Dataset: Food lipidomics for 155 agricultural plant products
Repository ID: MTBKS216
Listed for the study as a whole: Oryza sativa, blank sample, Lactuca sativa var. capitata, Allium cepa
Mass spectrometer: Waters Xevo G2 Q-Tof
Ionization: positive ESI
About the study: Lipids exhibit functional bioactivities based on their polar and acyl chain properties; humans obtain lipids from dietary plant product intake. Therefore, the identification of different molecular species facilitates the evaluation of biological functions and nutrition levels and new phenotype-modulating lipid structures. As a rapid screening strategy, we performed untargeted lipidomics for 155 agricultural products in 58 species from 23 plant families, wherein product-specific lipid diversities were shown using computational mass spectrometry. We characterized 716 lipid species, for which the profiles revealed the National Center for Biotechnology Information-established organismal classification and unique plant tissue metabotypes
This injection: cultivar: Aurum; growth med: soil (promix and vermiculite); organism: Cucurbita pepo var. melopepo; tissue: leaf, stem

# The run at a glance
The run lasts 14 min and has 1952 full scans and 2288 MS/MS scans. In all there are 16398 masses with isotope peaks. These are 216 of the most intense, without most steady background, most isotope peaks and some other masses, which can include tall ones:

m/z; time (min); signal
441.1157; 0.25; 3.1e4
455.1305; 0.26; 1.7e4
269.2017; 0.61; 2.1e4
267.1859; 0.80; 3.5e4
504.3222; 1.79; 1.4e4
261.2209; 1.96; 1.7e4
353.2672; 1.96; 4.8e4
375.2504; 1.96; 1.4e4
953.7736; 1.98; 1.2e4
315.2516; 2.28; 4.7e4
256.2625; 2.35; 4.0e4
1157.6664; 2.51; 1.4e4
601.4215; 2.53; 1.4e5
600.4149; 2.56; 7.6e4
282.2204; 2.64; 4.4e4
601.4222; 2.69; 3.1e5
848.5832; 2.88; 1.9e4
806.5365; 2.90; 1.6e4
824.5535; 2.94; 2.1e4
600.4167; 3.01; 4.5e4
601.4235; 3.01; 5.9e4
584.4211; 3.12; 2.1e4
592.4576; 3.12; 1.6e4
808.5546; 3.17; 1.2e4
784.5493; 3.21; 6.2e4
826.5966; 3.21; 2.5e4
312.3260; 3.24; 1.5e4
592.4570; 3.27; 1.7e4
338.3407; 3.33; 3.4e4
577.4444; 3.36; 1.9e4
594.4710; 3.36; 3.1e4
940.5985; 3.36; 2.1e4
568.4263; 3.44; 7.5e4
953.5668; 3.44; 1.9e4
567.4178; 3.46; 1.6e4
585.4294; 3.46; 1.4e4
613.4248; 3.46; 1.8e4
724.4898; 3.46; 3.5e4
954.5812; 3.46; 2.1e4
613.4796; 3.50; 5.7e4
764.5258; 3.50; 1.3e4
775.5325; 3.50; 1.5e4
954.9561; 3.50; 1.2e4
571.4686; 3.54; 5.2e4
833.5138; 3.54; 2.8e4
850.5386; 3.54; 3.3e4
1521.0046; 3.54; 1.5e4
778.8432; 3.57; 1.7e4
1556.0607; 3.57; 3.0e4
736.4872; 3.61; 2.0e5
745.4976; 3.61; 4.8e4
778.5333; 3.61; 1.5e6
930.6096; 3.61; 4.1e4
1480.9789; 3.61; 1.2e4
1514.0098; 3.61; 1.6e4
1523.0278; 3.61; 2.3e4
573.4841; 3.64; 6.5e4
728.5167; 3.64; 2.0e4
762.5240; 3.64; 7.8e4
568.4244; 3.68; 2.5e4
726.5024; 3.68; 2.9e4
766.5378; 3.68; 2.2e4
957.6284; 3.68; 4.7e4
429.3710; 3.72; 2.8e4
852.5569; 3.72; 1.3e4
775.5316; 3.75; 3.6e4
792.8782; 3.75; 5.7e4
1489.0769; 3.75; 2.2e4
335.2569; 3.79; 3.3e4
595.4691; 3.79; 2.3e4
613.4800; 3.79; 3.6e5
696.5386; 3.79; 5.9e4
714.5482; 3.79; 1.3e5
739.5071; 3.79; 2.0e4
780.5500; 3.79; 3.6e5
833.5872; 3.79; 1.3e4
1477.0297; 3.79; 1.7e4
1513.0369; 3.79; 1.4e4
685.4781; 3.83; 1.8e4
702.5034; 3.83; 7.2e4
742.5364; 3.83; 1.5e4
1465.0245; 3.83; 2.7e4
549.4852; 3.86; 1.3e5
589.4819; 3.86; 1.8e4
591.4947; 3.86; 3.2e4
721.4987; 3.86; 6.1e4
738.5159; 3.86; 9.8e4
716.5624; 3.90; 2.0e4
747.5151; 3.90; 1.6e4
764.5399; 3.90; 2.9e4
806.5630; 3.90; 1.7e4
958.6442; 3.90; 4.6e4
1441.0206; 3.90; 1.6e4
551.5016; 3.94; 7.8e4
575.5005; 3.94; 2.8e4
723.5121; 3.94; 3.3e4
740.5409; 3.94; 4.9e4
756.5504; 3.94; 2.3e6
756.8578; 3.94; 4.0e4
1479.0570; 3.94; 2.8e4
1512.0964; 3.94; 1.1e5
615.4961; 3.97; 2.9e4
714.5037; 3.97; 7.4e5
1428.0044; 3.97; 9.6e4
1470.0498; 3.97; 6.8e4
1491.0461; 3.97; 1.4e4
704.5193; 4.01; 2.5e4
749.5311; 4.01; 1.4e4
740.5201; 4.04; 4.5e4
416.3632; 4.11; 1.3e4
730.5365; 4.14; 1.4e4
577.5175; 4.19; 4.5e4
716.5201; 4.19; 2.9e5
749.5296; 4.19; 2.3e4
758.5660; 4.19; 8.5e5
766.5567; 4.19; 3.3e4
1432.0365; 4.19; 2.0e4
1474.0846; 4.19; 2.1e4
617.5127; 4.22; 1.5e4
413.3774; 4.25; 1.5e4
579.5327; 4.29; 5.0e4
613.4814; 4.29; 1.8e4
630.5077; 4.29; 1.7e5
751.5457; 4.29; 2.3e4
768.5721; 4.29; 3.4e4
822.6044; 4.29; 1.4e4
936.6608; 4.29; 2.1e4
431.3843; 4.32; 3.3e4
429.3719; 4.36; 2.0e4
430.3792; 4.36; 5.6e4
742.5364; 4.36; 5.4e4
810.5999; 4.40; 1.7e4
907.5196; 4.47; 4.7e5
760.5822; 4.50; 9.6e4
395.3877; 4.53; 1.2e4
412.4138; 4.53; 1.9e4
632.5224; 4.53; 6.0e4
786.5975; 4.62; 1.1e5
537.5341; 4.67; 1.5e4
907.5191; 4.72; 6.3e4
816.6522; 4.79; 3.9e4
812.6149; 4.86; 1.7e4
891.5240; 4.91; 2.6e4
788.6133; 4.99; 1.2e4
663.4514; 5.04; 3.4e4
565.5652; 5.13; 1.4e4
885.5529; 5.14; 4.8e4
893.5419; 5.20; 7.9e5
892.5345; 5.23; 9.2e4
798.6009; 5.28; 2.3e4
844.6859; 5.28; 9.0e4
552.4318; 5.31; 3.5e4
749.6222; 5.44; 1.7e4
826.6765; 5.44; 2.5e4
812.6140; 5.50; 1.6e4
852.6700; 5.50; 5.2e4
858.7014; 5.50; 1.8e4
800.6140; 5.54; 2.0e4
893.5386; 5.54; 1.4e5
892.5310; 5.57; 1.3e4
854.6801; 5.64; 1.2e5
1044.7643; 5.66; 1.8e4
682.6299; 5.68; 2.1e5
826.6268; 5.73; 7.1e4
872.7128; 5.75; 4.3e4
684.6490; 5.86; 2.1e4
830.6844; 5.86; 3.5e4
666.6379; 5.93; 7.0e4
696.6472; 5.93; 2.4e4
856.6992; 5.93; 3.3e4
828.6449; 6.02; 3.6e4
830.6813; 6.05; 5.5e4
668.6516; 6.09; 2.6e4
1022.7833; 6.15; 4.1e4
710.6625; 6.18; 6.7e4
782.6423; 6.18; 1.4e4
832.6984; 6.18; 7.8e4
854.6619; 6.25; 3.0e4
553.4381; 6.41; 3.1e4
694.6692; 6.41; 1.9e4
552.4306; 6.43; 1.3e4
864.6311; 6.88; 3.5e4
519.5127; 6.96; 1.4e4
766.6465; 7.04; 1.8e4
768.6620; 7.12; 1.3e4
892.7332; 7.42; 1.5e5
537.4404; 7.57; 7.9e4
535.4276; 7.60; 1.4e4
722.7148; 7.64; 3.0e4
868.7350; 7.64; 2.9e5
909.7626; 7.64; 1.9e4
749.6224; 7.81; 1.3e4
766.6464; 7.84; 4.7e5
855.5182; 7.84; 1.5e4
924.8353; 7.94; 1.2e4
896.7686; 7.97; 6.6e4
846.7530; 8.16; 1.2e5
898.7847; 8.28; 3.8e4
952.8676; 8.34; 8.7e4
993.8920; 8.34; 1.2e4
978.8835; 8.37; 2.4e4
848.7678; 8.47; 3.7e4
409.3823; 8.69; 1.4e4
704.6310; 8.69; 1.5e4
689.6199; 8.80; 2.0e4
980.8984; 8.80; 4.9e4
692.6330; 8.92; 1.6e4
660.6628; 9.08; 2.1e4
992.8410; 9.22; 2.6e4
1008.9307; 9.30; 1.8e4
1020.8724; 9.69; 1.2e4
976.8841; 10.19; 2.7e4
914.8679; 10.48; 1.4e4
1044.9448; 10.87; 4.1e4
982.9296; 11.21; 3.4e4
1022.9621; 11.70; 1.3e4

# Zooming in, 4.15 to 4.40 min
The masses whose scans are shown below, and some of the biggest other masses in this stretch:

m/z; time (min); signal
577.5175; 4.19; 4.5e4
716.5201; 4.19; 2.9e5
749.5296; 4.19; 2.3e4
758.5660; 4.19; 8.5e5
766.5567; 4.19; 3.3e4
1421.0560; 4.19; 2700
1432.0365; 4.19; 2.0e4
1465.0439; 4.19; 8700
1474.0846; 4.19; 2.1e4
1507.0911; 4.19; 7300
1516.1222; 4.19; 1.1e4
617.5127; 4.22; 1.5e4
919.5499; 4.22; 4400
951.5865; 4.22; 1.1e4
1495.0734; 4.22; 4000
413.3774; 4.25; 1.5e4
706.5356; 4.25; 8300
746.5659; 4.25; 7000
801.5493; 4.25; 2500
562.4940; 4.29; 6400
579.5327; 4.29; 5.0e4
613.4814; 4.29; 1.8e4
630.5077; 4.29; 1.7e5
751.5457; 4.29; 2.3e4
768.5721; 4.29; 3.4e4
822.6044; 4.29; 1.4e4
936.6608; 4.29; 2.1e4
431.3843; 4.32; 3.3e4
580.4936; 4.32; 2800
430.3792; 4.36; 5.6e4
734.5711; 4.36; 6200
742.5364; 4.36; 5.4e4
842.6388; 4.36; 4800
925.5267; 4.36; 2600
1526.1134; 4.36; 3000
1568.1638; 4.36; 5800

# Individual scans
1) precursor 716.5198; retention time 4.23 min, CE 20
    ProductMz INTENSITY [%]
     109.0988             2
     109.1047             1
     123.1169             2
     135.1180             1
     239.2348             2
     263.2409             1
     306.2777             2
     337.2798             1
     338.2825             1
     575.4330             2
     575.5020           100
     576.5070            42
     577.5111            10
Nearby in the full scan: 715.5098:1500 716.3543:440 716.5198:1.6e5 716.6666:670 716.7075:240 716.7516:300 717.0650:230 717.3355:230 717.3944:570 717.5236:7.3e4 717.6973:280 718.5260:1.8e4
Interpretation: Lipid: PE 34:2 (C39H74NO8P, [M+H]+).
Peak assignments:
575.5020 = C37H67O4+

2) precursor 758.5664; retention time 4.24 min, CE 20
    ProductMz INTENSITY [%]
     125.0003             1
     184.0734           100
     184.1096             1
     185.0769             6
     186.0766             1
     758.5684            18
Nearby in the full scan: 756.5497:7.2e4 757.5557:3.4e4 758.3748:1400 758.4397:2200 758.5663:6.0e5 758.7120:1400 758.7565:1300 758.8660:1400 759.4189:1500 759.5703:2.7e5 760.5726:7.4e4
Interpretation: [M+H]+ of PC 34:2, C42H80NO8P (rule-based lipid annotation). Sum composition; the individual chains are not resolved.
Peak assignments:
758.5684 = C42H81NO8P+ precursor
184.0734 = C5H15NO4P+

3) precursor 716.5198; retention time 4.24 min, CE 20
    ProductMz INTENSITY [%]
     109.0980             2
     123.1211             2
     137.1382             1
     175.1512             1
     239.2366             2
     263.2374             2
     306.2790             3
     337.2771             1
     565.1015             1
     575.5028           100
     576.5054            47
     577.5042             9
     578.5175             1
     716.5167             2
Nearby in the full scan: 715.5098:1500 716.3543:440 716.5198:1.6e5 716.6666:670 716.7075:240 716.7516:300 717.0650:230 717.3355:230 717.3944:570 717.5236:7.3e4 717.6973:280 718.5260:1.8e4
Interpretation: [M+H]+ of PE 34:2, C39H74NO8P (rule-based lipid annotation).
Peak assignments:
716.5167 = C39H75NO8P+ precursor
575.5028 = C37H67O4+

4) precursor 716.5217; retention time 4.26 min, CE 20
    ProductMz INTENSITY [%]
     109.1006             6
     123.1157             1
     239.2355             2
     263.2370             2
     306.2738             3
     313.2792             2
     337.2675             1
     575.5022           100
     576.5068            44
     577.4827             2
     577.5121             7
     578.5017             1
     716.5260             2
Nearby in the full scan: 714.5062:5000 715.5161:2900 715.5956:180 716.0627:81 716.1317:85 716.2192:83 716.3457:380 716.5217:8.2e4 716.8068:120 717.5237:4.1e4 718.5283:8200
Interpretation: Fragments are those of a phosphatidylethanolamine. Mass fits PE 34:2, C39H74NO8P, as [M+H]+. Sum composition; the individual chains are not resolved.
Peak assignments:
716.5260 = C39H75NO8P+ precursor
575.5022 = C37H67O4+
109.1006 = C8H13+

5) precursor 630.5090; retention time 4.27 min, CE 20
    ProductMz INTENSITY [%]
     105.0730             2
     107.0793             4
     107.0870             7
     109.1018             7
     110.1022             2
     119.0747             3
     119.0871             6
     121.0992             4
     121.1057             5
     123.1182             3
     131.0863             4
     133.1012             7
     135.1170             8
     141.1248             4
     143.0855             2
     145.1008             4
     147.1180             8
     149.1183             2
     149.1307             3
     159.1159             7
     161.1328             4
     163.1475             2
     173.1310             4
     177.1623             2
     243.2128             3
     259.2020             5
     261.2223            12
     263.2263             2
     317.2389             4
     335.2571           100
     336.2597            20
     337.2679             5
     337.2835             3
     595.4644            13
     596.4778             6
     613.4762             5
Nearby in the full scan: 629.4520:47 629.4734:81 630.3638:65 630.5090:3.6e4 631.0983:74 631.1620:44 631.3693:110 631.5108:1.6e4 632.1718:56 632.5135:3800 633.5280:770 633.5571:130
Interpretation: Level 3: DG 18:3_18:3 | C39H64O5 | [M+NH4]+. Chain lengths come from the fragments; sn-positions and double-bond positions are open.
Peak assignments:
613.4762 = C39H65O5+ loss of NH3
335.2571 = C21H35O3+
261.2223 = C18H29O+
173.1310 = C13H17+
159.1159 = C12H15+
147.1180 = C11H15+
145.1008 = C11H13+
135.1170 = C10H15+
133.1012 = C10H13+
119.0871 = C9H11+
109.1018 = C8H13+
107.0870 = C8H11+

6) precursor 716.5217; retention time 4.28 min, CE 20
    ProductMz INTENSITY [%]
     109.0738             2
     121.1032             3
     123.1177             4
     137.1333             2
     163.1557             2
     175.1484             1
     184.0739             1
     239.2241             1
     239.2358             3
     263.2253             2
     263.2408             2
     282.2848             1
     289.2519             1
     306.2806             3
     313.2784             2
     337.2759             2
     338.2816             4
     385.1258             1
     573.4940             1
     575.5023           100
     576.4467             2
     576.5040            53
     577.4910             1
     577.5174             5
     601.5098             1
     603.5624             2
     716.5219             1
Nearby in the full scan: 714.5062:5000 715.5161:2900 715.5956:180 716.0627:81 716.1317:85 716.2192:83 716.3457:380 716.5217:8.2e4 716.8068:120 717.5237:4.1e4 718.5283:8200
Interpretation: Level 3: PE 34:2 | C39H74NO8P | [M+H]+. Only the total of carbons and double bonds is known.
Peak assignments:
716.5219 = C39H75NO8P+ precursor
575.5023 = C37H67O4+
123.1177 = C9H15+

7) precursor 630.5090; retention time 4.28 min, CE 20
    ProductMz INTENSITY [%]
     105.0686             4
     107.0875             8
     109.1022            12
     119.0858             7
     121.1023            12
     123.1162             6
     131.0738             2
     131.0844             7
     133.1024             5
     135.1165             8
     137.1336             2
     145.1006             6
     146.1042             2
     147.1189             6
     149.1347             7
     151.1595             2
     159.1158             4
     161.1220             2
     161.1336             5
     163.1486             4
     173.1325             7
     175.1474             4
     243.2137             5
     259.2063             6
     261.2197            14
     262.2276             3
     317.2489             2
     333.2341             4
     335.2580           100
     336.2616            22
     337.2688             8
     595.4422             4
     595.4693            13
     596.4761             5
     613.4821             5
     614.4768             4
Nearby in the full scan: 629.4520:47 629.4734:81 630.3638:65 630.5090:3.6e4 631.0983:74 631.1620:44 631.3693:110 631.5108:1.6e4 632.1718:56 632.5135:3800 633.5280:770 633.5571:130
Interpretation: The fragments point to diacylglycerol: DG 18:3_18:3, C39H64O5, [M+NH4]+.
Peak assignments:
613.4821 = C39H65O5+ loss of NH3
595.4693 = C39H63O4+ loss of H2O + NH3
335.2580 = C21H35O3+
261.2197 = C18H29O+
259.2063 = C18H27O+
175.1474 = C13H19+
173.1325 = C13H17+
163.1486 = C12H19+
161.1336 = C12H17+
159.1158 = C12H15+
145.1006 = C11H13+
135.1165 = C10H15+
133.1024 = C10H13+
131.0844 = C10H11+
123.1162 = C9H15+
119.0858 = C9H11+
109.1022 = C8H13+
105.0686 = C8H9+

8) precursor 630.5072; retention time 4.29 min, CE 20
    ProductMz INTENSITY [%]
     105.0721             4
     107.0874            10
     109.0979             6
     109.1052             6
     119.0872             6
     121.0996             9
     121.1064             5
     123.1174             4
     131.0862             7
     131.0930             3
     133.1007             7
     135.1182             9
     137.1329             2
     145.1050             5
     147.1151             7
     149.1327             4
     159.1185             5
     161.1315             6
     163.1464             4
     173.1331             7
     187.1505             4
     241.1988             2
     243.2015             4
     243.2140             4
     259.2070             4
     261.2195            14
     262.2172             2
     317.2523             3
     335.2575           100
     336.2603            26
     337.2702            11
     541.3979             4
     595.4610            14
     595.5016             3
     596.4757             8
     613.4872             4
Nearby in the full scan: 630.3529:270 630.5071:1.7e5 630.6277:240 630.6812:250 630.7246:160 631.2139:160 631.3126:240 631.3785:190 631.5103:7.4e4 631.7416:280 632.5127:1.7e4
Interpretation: C39H64O5, [M+NH4]+: DG 18:3_18:3 or an isomer (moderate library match). Double-bond positions are not determined.
Peak assignments:
613.4872 = C39H65O5+ loss of NH3
337.2702 = C21H37O3+
335.2575 = C21H35O3+
262.2172 = C17H28NO+
261.2195 = C18H29O+
259.2070 = C18H27O+
173.1331 = C13H17+
163.1464 = C12H19+
161.1315 = C12H17+
159.1185 = C12H15+
149.1327 = C11H17+
147.1151 = C11H15+
135.1182 = C10H15+
133.1007 = C10H13+
131.0862 = C10H11+
123.1174 = C9H15+
119.0872 = C9H11+

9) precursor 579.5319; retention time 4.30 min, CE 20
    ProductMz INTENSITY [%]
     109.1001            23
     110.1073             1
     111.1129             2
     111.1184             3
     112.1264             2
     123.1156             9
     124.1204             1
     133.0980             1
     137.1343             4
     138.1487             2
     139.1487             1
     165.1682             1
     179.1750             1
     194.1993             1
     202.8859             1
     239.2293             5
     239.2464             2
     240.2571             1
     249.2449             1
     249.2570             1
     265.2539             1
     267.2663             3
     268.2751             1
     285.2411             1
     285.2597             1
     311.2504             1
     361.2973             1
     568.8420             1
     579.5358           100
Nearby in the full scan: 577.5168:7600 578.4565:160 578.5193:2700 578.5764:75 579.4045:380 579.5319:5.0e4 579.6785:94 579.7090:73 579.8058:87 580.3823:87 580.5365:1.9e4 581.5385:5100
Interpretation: C37H71O4+; most likely C37H72O5 as [M+H-H2O]+. No structure assigned. Likely class: Glycerolipids.
Peak assignments:
579.5358 = C37H71O4+ precursor
267.2663 = C18H35O+
139.1487 = C10H19+
137.1343 = C10H17+
123.1156 = C9H15+
111.1184 = C8H15+
109.1001 = C8H13+

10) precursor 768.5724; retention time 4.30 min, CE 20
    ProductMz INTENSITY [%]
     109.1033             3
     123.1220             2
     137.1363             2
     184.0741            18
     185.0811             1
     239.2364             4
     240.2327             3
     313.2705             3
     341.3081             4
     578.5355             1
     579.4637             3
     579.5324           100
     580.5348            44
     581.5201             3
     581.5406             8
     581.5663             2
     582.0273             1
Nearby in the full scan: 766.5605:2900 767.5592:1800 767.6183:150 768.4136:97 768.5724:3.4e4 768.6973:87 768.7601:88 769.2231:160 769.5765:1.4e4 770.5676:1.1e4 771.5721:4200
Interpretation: [M+NH4]+ of PG 34:0, C40H79O10P (rule-based lipid annotation).
Peak assignments:
239.2364 = C16H31O+

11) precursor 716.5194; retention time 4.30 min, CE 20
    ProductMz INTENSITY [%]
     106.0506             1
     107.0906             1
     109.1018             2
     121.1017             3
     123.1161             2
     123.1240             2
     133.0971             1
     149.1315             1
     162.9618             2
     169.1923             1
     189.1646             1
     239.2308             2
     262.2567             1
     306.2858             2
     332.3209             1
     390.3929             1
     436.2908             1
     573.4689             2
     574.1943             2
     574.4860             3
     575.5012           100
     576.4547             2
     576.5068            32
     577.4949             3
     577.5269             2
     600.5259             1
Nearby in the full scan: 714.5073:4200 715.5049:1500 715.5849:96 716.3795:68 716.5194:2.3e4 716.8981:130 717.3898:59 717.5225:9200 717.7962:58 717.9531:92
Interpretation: [M+H]+ of PE 34:2, C39H74NO8P (rule-based lipid annotation). Only the total of carbons and double bonds is known.
Peak assignments:
575.5012 = C37H67O4+

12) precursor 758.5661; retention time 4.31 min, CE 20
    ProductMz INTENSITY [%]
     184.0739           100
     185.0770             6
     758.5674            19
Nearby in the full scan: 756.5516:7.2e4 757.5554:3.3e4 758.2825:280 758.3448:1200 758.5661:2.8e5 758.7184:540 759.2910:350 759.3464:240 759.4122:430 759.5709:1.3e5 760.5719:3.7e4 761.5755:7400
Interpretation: C42H81NO8P+; most likely C42H80NO8P as [M+H]+. No structure assigned.

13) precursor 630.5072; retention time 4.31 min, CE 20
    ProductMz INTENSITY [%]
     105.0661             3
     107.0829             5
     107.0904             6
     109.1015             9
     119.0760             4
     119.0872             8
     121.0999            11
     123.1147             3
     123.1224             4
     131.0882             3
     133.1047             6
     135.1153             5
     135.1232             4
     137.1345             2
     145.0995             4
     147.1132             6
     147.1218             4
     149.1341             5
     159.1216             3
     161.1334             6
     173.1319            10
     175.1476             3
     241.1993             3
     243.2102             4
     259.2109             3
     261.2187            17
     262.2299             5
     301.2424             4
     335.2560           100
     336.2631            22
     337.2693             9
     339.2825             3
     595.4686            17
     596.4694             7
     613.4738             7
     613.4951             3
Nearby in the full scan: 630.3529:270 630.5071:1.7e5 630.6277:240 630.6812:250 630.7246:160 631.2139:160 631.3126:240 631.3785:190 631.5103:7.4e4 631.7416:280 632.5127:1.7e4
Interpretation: Lipid: DG 18:3_18:3 (C39H64O5, [M+NH4]+). Double-bond positions are not determined.
Peak assignments:
595.4686 = C39H63O4+ loss of H2O + NH3
335.2560 = C21H35O3+
261.2187 = C18H29O+
173.1319 = C13H17+
161.1334 = C12H17+
149.1341 = C11H17+
145.0995 = C11H13+
135.1153 = C10H15+
119.0872 = C9H11+
109.1015 = C8H13+

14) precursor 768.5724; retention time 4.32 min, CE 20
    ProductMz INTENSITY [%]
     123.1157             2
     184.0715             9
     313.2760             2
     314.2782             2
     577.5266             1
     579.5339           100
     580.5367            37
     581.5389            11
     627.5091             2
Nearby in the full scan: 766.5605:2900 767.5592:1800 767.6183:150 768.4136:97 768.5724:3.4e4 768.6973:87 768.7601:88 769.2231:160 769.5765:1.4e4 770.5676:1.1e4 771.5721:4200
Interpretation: Lipid: PG 34:0 (C40H79O10P, [M+NH4]+). Sum composition; the individual chains are not resolved.
Peak assignments:
579.5339 = C37H71O4+

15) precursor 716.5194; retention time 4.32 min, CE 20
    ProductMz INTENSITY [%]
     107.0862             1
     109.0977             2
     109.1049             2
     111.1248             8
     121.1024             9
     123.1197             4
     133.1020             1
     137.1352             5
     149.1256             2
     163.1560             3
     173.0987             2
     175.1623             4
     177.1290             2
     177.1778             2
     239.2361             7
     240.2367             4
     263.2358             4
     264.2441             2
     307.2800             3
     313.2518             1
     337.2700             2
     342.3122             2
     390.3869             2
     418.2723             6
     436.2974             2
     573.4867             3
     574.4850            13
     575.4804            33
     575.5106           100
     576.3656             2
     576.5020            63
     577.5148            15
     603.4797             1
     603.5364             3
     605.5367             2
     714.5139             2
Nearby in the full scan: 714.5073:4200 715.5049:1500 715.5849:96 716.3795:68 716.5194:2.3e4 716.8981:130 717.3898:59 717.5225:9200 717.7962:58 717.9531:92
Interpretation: [M+H]+ of PE 34:2, C39H74NO8P (rule-based lipid annotation).
Peak assignments:
576.5020 = C36H66NO4+
575.4804 = C33H68O5P+
574.4850 = C36H64NO4+
418.2723 = C21H41NO5P+
239.2361 = C16H31O+

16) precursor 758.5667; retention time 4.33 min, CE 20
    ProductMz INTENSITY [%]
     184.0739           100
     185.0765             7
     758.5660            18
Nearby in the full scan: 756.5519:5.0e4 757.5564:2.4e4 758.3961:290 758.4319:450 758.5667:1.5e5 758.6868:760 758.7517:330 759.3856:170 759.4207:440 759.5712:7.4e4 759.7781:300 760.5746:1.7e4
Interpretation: C42H81NO8P+; most likely C42H80NO8P as [M+H]+. No structure assigned. Likely class: Glycerophospholipids.

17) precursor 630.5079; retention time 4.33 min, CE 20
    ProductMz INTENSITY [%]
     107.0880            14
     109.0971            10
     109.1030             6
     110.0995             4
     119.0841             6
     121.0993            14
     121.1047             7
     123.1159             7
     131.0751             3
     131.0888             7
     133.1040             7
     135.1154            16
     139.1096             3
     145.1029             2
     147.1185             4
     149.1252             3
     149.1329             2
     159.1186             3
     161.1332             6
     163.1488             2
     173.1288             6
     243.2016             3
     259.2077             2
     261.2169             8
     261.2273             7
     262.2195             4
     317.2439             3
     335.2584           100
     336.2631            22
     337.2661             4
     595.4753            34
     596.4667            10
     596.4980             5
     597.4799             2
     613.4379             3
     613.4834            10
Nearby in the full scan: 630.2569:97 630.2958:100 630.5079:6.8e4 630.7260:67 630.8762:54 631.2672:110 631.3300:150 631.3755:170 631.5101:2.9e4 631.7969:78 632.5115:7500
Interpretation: diacylglycerol; DG 18:3_18:3; C39H64O5; [M+NH4]+. Chain lengths come from the fragments; sn-positions and double-bond positions are open.
Peak assignments:
613.4834 = C39H65O5+ loss of NH3
596.4667 = C38H62NO4+
595.4753 = C39H63O4+ loss of H2O + NH3
335.2584 = C21H35O3+
161.1332 = C12H17+
135.1154 = C10H15+
123.1159 = C9H15+
119.0841 = C9H11+
109.1030 = C8H13+

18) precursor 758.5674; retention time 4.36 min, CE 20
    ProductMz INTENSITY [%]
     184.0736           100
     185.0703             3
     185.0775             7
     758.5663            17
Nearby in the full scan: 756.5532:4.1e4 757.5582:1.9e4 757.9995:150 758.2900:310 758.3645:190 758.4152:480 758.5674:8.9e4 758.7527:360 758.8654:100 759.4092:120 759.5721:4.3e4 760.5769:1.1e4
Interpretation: C42H81NO8P+; most likely C42H80NO8P as [M+H]+. No structure assigned. Likely class: Glycerophospholipids.
Peak assignments:
758.5663 = C42H81NO8P+ precursor
184.0736 = C5H15NO4P+

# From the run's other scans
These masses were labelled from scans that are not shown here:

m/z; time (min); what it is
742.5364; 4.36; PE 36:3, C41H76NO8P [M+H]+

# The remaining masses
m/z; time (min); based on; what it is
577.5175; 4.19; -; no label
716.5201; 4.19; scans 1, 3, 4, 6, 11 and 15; PE 34:2, C39H74NO8P [M+H]+
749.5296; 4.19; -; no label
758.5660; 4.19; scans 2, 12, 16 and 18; PC 34:2, C42H80NO8P [M+H]+
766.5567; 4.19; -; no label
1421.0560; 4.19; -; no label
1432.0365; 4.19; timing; probably [2M+H]+ of the molecule that gives 716.5201 (PE 34:2)
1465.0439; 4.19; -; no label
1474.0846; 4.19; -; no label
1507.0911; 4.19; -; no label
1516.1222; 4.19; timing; probably [2M+H]+ of the molecule that gives 758.5660 (PC 34:2)
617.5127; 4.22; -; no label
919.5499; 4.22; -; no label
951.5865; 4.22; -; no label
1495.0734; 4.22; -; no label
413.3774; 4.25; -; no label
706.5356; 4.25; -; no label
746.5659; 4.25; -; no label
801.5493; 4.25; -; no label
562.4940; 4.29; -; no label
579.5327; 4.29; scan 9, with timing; C37H71O4+, probably an in-source fragment of the molecule that gives 768.5721 (PG 34:0 or its isomer BMP)
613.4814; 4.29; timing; probably [M+H]+ of the molecule that gives 630.5077 (DG 18:3_18:3)
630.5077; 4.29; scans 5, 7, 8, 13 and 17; DG 18:3_18:3, C39H64O5 [M+NH4]+
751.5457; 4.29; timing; probably [M+H]+ of the molecule that gives 768.5721 (PG 34:0 or its isomer BMP)
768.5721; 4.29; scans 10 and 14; PG 34:0 or its isomer BMP, C40H79O10P [M+NH4]+
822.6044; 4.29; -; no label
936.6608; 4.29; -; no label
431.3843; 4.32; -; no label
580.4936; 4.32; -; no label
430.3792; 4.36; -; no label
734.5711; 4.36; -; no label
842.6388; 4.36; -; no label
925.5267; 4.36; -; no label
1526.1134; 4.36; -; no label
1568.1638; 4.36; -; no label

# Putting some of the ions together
- At 4.19 min, 2 masses probably come from one molecule, PC 34:2 (C42H80NO8P): 758.5660 [M+H]+ and 1516.1222 [2M+H]+.
- At 4.19 min, 2 masses probably come from one molecule, PE 34:2 (C39H74NO8P): 716.5201 [M+H]+ and 1432.0365 [2M+H]+.
- At 4.29 min, 2 masses probably come from one molecule, DG 18:3_18:3 (C39H64O5): 630.5077 [M+NH4]+ and 613.4814 [M+H]+.
- At 4.29 min, 3 masses probably come from one molecule, PG 34:0 or its isomer BMP (C40H79O10P): 768.5721 [M+NH4]+, 751.5457 [M+H]+ and 579.5327 fragment.